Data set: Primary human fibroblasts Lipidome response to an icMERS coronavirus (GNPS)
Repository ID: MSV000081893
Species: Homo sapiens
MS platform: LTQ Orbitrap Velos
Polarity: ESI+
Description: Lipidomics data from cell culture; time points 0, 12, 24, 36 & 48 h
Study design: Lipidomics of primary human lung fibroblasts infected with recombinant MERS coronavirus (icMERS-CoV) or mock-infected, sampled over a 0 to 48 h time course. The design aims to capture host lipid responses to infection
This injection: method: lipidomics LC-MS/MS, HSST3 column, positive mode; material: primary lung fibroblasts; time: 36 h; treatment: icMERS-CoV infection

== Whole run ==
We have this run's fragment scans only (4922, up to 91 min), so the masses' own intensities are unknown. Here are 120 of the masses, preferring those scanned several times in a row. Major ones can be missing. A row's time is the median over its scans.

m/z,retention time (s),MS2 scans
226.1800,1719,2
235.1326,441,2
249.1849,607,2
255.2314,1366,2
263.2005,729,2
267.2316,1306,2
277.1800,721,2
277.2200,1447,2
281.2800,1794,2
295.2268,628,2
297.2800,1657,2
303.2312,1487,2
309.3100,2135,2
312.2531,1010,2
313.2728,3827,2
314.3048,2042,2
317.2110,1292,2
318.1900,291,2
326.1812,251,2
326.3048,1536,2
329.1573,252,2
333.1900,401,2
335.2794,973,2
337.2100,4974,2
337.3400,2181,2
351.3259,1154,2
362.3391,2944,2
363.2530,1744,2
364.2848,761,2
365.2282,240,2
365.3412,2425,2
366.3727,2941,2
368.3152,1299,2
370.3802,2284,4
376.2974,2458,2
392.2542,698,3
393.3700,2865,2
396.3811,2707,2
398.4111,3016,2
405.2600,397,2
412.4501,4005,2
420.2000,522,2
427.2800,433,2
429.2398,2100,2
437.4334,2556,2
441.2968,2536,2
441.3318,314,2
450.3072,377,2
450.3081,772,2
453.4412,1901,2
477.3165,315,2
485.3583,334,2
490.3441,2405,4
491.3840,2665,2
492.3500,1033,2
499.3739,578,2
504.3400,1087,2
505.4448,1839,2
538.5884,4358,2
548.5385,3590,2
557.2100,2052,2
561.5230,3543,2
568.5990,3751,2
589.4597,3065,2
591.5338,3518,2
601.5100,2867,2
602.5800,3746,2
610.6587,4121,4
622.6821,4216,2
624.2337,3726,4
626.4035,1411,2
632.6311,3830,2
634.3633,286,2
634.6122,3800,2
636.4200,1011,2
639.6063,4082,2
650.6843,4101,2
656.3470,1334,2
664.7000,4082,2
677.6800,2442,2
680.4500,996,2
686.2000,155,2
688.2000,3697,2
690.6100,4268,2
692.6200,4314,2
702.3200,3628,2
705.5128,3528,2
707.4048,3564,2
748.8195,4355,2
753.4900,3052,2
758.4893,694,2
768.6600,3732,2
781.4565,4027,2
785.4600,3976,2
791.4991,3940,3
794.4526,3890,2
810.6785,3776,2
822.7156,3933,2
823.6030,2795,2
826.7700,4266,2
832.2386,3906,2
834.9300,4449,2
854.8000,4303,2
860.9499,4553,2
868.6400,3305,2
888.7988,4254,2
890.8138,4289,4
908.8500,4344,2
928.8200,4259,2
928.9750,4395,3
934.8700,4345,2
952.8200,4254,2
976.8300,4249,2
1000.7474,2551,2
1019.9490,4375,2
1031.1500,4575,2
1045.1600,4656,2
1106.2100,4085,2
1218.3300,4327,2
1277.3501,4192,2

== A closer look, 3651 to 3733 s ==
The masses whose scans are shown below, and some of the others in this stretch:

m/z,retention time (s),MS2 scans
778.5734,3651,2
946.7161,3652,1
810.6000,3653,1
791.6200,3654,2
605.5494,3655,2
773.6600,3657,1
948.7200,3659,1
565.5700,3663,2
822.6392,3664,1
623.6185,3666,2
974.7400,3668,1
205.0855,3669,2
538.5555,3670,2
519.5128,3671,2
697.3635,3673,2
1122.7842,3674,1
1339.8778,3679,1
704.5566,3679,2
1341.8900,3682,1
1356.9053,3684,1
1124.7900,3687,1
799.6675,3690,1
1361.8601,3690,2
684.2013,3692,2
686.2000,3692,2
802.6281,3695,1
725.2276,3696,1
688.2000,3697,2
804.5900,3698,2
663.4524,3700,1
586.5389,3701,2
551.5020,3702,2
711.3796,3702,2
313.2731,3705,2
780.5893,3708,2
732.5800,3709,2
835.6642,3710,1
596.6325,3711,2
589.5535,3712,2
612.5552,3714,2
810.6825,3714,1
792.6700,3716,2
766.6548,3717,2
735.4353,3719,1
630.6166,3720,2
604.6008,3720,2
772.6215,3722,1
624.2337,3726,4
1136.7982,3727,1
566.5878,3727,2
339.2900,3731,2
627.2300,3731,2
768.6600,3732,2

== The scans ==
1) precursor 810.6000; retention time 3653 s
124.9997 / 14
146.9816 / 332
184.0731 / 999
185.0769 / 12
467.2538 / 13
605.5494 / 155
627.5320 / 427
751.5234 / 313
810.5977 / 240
Ion formula probably C44H86NNaO8P+. This scan alone may not settle the call.
Assigned peaks: 146.9816 C2H5NaO4P+; 751.5234 C41H77NaO8P+ (loss of C3H9N); 810.5977 C44H86NNaO8P+ precursor

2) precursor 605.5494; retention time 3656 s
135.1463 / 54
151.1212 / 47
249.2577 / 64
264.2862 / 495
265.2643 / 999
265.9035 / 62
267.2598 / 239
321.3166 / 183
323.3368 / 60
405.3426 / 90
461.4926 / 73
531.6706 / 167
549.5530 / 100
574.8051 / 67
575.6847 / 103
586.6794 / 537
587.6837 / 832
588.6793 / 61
Ion formula probably C39H73O4+.

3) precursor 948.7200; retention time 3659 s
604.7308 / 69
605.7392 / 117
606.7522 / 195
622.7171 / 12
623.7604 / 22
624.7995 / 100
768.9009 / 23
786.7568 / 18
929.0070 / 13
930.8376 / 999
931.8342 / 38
Ion formula probably C52H100NO13+. The selected precursor is its M+2 isotope peak.

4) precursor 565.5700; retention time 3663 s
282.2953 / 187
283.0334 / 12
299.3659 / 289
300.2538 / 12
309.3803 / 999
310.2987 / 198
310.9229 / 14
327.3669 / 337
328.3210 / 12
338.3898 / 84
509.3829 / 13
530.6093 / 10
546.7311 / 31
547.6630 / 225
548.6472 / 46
Composition C36H73N2O2+; not identified further. This scan alone may not settle the call. Some main peaks are unassigned, so the spectrum may be mixed.

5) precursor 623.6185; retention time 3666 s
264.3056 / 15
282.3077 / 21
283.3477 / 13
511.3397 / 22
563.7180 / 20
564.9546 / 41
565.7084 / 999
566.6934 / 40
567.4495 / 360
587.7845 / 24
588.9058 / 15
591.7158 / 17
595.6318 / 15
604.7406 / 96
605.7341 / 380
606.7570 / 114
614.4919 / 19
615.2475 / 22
Reads as inorganic or metal-containing ion. This scan alone may not settle the call.

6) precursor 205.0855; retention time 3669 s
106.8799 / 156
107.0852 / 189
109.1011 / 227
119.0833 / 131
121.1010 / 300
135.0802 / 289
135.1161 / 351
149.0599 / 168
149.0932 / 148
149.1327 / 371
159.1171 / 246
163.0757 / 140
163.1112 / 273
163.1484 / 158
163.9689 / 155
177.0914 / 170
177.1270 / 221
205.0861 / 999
Composition C12H13O3+; not identified further.

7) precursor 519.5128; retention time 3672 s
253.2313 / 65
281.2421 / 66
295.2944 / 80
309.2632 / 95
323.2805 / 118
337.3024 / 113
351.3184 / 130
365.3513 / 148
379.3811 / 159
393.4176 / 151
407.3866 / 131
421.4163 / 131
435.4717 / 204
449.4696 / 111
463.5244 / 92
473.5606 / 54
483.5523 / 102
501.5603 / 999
Ion formula probably C35H67O2+. This scan alone may not settle the call. Some main peaks are unassigned, so the spectrum may be mixed.

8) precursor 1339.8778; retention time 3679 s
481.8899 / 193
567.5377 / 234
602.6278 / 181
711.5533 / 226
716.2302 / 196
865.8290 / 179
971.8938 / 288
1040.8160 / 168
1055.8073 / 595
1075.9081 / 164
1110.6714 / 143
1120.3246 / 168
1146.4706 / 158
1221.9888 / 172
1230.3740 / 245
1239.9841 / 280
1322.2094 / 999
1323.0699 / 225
Ion formula probably C68H127N2O23+. This ion alone may not settle the call. Some main peaks are unassigned, so the spectrum may be mixed.

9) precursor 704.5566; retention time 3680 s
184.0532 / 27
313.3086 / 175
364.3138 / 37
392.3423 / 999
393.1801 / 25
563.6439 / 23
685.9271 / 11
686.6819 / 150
Composition C39H79NO7P+; not identified further. This scan alone may not settle the call.
Assigned peaks: 313.3086 C20H41O2+

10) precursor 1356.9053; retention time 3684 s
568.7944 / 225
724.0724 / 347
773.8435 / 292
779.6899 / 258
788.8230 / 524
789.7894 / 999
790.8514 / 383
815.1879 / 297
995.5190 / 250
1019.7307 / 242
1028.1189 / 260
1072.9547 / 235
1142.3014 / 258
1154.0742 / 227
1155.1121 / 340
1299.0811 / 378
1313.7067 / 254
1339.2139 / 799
Ion formula probably C68H130N3O23+. This ion alone may not settle the call. Some main peaks are unassigned, so the spectrum may be mixed.

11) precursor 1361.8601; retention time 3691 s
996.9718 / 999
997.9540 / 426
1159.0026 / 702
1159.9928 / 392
[M+Na]+ of C68H126N2O23; a weak lead is CCCCCCCCCCCCCC=CC(O)C(COC1OC(CO)C(OC2OC(CO)C(OC3OC(CO)C(O)C(O)C3NC(C)=O)C(OC3OC(CO)C(O)C(O)C3O)C2O)C(O)C1O)NC(=O)CCCCCCCCCCCCCCCCCCCCCCC or something close to it. This scan alone may not settle the call.

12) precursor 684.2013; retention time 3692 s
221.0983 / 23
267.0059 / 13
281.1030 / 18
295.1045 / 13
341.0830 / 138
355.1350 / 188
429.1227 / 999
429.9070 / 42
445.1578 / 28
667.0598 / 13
Reads as siloxane background ion. This scan alone may not settle the call.

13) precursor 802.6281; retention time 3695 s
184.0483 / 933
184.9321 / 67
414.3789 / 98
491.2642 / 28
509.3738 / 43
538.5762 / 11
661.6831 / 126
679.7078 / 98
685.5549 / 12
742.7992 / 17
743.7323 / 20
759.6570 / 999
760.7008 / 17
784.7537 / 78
Ion formula probably C45H89NO8P+. This scan alone may not settle the call.

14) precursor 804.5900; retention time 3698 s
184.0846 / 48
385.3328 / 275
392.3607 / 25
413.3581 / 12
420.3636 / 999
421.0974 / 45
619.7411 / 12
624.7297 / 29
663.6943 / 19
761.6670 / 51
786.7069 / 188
Composition C47H83NO7P+; not identified further. Likely class: Glycerophospholipids. This scan alone may not settle the call.
Assigned peaks: 420.3636 C30H46N+

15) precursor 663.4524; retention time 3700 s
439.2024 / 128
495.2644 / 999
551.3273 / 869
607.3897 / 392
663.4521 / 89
[M+H]+ of C42H63O4P; probably Tris(2,4-di-tert-butylphenyl)phosphate, CC(C)(C)c1ccc(OP(=O)(Oc2ccc(C(C)(C)C)cc2C(C)(C)C)Oc2ccc(C(C)(C)C)cc2C(C)(C)C)c(C(C)(C)C)c1 or a near isomer.
Ranked candidates for C42H63O4P [M+H]+: Tris(2,4-di-tert-butylphenyl)phosphate, CC(C)(C)c1ccc(OP(=O)(Oc2ccc(C(C)(C)C)cc2C(C)(C)C)Oc2ccc(C(C)(C)C)cc2C(C)(C)C)c(C(C)(C)C)c1 0.40; tris(3,5-ditert-butylphenyl) phosphate, CC(C)(C)c1cc(OP(=O)(Oc2cc(C(C)(C)C)cc(C(C)(C)C)c2)Oc2cc(C(C)(C)C)cc(C(C)(C)C)c2)cc(C(C)(C)C)c1 0.04; other 0.56
Assigned peaks: 439.2024 C26H32O4P+; 495.2644 C30H40O4P+; 551.3273 C34H48O4P+; 607.3897 C38H56O4P+ (loss of C4H8); 663.4521 C42H64O4P+ precursor

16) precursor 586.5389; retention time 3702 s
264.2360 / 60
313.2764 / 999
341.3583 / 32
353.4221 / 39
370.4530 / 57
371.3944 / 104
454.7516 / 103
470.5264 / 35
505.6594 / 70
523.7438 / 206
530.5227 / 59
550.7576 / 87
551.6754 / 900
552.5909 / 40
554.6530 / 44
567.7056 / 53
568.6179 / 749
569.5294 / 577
Ion formula probably C35H72NO5+.

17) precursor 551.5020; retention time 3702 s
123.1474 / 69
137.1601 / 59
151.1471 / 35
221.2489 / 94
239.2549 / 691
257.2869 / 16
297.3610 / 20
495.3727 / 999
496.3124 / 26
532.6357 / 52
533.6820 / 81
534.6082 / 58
Composition C35H67O4+; not identified further. This scan alone may not settle the call.

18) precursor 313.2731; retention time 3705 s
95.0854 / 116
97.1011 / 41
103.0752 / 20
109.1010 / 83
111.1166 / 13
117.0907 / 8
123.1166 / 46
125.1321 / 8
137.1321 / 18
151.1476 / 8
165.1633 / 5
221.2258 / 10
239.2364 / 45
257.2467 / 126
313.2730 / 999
Likely the lipid MG 16:0 (C19H38O4, [M+H-H2O]+).
Assigned peaks: 95.0854 C7H11+; 97.1011 C7H13+; 103.0752 C5H11O2+; 109.1010 C8H13+; 111.1166 C8H15+; 117.0907 C6H13O2+; 123.1166 C9H15+; 125.1321 C9H17+; 137.1321 C10H17+; 151.1476 C11H19+; 165.1633 C12H21+; 221.2258 C16H29+ (loss of C3H8O3); 239.2364 C16H31O+ (loss of C3H6O2); 257.2467 C16H33O2+ (loss of C3H4O); 313.2730 C19H37O3+ precursor

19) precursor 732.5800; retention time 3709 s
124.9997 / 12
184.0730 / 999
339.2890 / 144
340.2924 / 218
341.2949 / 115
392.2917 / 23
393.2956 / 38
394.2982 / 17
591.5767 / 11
Ion formula probably C41H81NO7P+. The selected precursor is its M+2 isotope peak.

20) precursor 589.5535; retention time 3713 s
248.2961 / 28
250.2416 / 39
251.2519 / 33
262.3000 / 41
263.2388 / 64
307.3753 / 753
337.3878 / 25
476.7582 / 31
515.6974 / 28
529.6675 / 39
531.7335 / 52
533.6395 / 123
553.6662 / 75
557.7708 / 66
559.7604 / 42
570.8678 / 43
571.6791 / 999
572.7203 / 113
Composition C39H73O3+; not identified further. This scan alone may not settle the call. Some main peaks are unassigned, so the spectrum may be mixed.

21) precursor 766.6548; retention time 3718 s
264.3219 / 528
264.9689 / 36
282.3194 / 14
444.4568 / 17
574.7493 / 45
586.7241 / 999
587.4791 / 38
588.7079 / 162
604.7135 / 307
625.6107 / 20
Composition C46H88NO7+; not identified further. This scan alone may not settle the call. Some main peaks are unassigned, so the spectrum may be mixed.

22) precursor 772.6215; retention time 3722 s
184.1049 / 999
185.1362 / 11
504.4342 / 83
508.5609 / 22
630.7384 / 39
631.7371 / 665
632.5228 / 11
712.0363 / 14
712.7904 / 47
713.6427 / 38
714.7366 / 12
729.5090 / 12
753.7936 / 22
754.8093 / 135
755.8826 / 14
Ion formula probably C44H87NO7P+. This scan alone may not settle the call. Some main peaks are unassigned, so the spectrum may be mixed.

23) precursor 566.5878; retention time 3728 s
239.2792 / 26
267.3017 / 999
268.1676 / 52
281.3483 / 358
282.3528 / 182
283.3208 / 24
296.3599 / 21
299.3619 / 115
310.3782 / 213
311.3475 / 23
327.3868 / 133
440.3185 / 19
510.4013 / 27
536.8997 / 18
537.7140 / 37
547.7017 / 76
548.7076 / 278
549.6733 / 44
Ion formula probably C37H76NO2+. This scan alone may not settle the call.

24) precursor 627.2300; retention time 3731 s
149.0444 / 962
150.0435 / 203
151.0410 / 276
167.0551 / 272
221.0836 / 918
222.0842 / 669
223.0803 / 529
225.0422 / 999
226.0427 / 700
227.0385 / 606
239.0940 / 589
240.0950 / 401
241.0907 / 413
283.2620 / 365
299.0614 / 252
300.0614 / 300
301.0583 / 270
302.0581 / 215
Unknown.

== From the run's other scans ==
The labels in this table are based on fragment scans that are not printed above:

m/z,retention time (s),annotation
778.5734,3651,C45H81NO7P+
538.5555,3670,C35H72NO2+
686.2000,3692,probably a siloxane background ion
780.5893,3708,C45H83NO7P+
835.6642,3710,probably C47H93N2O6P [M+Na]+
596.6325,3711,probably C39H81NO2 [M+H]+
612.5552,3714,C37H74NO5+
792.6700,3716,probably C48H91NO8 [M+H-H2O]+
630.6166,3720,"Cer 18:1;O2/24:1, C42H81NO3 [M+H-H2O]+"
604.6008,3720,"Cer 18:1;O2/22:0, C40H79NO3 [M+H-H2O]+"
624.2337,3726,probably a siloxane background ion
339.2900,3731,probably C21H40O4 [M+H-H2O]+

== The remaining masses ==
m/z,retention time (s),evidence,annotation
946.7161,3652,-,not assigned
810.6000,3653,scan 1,tentatively C44H86NNaO8P+
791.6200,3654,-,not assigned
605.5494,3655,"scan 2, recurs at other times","tentatively C39H73O4+ (perhaps background, or a peak's tail)"
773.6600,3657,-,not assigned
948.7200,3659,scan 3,perhaps an isotope peak of C52H100NO13+
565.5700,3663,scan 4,probably C36H73N2O2+ (the spectrum may be mixed)
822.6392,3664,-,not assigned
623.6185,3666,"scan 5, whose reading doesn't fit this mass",not assigned
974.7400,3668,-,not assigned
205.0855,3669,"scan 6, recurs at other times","probably C12H13O3+ (perhaps background, or a peak's tail)"
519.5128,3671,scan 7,tentatively C35H67O2+ (the spectrum may be mixed)
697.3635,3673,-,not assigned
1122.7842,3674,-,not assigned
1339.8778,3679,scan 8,tentatively C68H127N2O23+ (the spectrum may be mixed)
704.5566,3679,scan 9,probably C39H79NO7P+
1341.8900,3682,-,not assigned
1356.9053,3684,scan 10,tentatively C68H130N3O23+ (the spectrum may be mixed)
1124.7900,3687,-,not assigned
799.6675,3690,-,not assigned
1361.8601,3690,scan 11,"tentatively CCCCCCCCCCCCCC=CC(O)C(COC1OC(CO)C(OC2OC(CO)C(OC3OC(CO)C(O)C(O)C3NC(C)=O)C(OC3OC(CO)C(O)C(O)C3O)C2O)C(O)C1O)NC(=O)CCCCCCCCCCCCCCCCCCCCCCC or an isomer, C68H126N2O23 [M+Na]+"
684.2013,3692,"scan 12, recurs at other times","probably a siloxane background ion (perhaps background, or a peak's tail)"
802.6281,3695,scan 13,tentatively C45H89NO8P+
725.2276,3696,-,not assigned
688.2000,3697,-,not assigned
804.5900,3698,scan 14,probably C47H83NO7P+
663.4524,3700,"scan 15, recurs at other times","likely Tris(2,4-di-tert-butylphenyl)phosphate or an isomer, C42H63O4P [M+H]+, usually a lab contaminant (perhaps background, or a peak's tail)"
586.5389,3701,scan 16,tentatively C35H72NO5+
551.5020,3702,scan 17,probably C35H67O4+
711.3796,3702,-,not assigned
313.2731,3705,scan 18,"likely MG 16:0, C19H38O4 [M+H-H2O]+"
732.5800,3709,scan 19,perhaps an isotope peak of C41H81NO7P+
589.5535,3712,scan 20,probably C39H73O3+ (the spectrum may be mixed)
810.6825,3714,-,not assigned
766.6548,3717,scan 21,probably C46H88NO7+ (the spectrum may be mixed)
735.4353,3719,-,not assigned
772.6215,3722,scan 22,tentatively C44H87NO7P+ (the spectrum may be mixed)
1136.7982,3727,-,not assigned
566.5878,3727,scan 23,tentatively C37H76NO2+
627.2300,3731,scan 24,not assigned
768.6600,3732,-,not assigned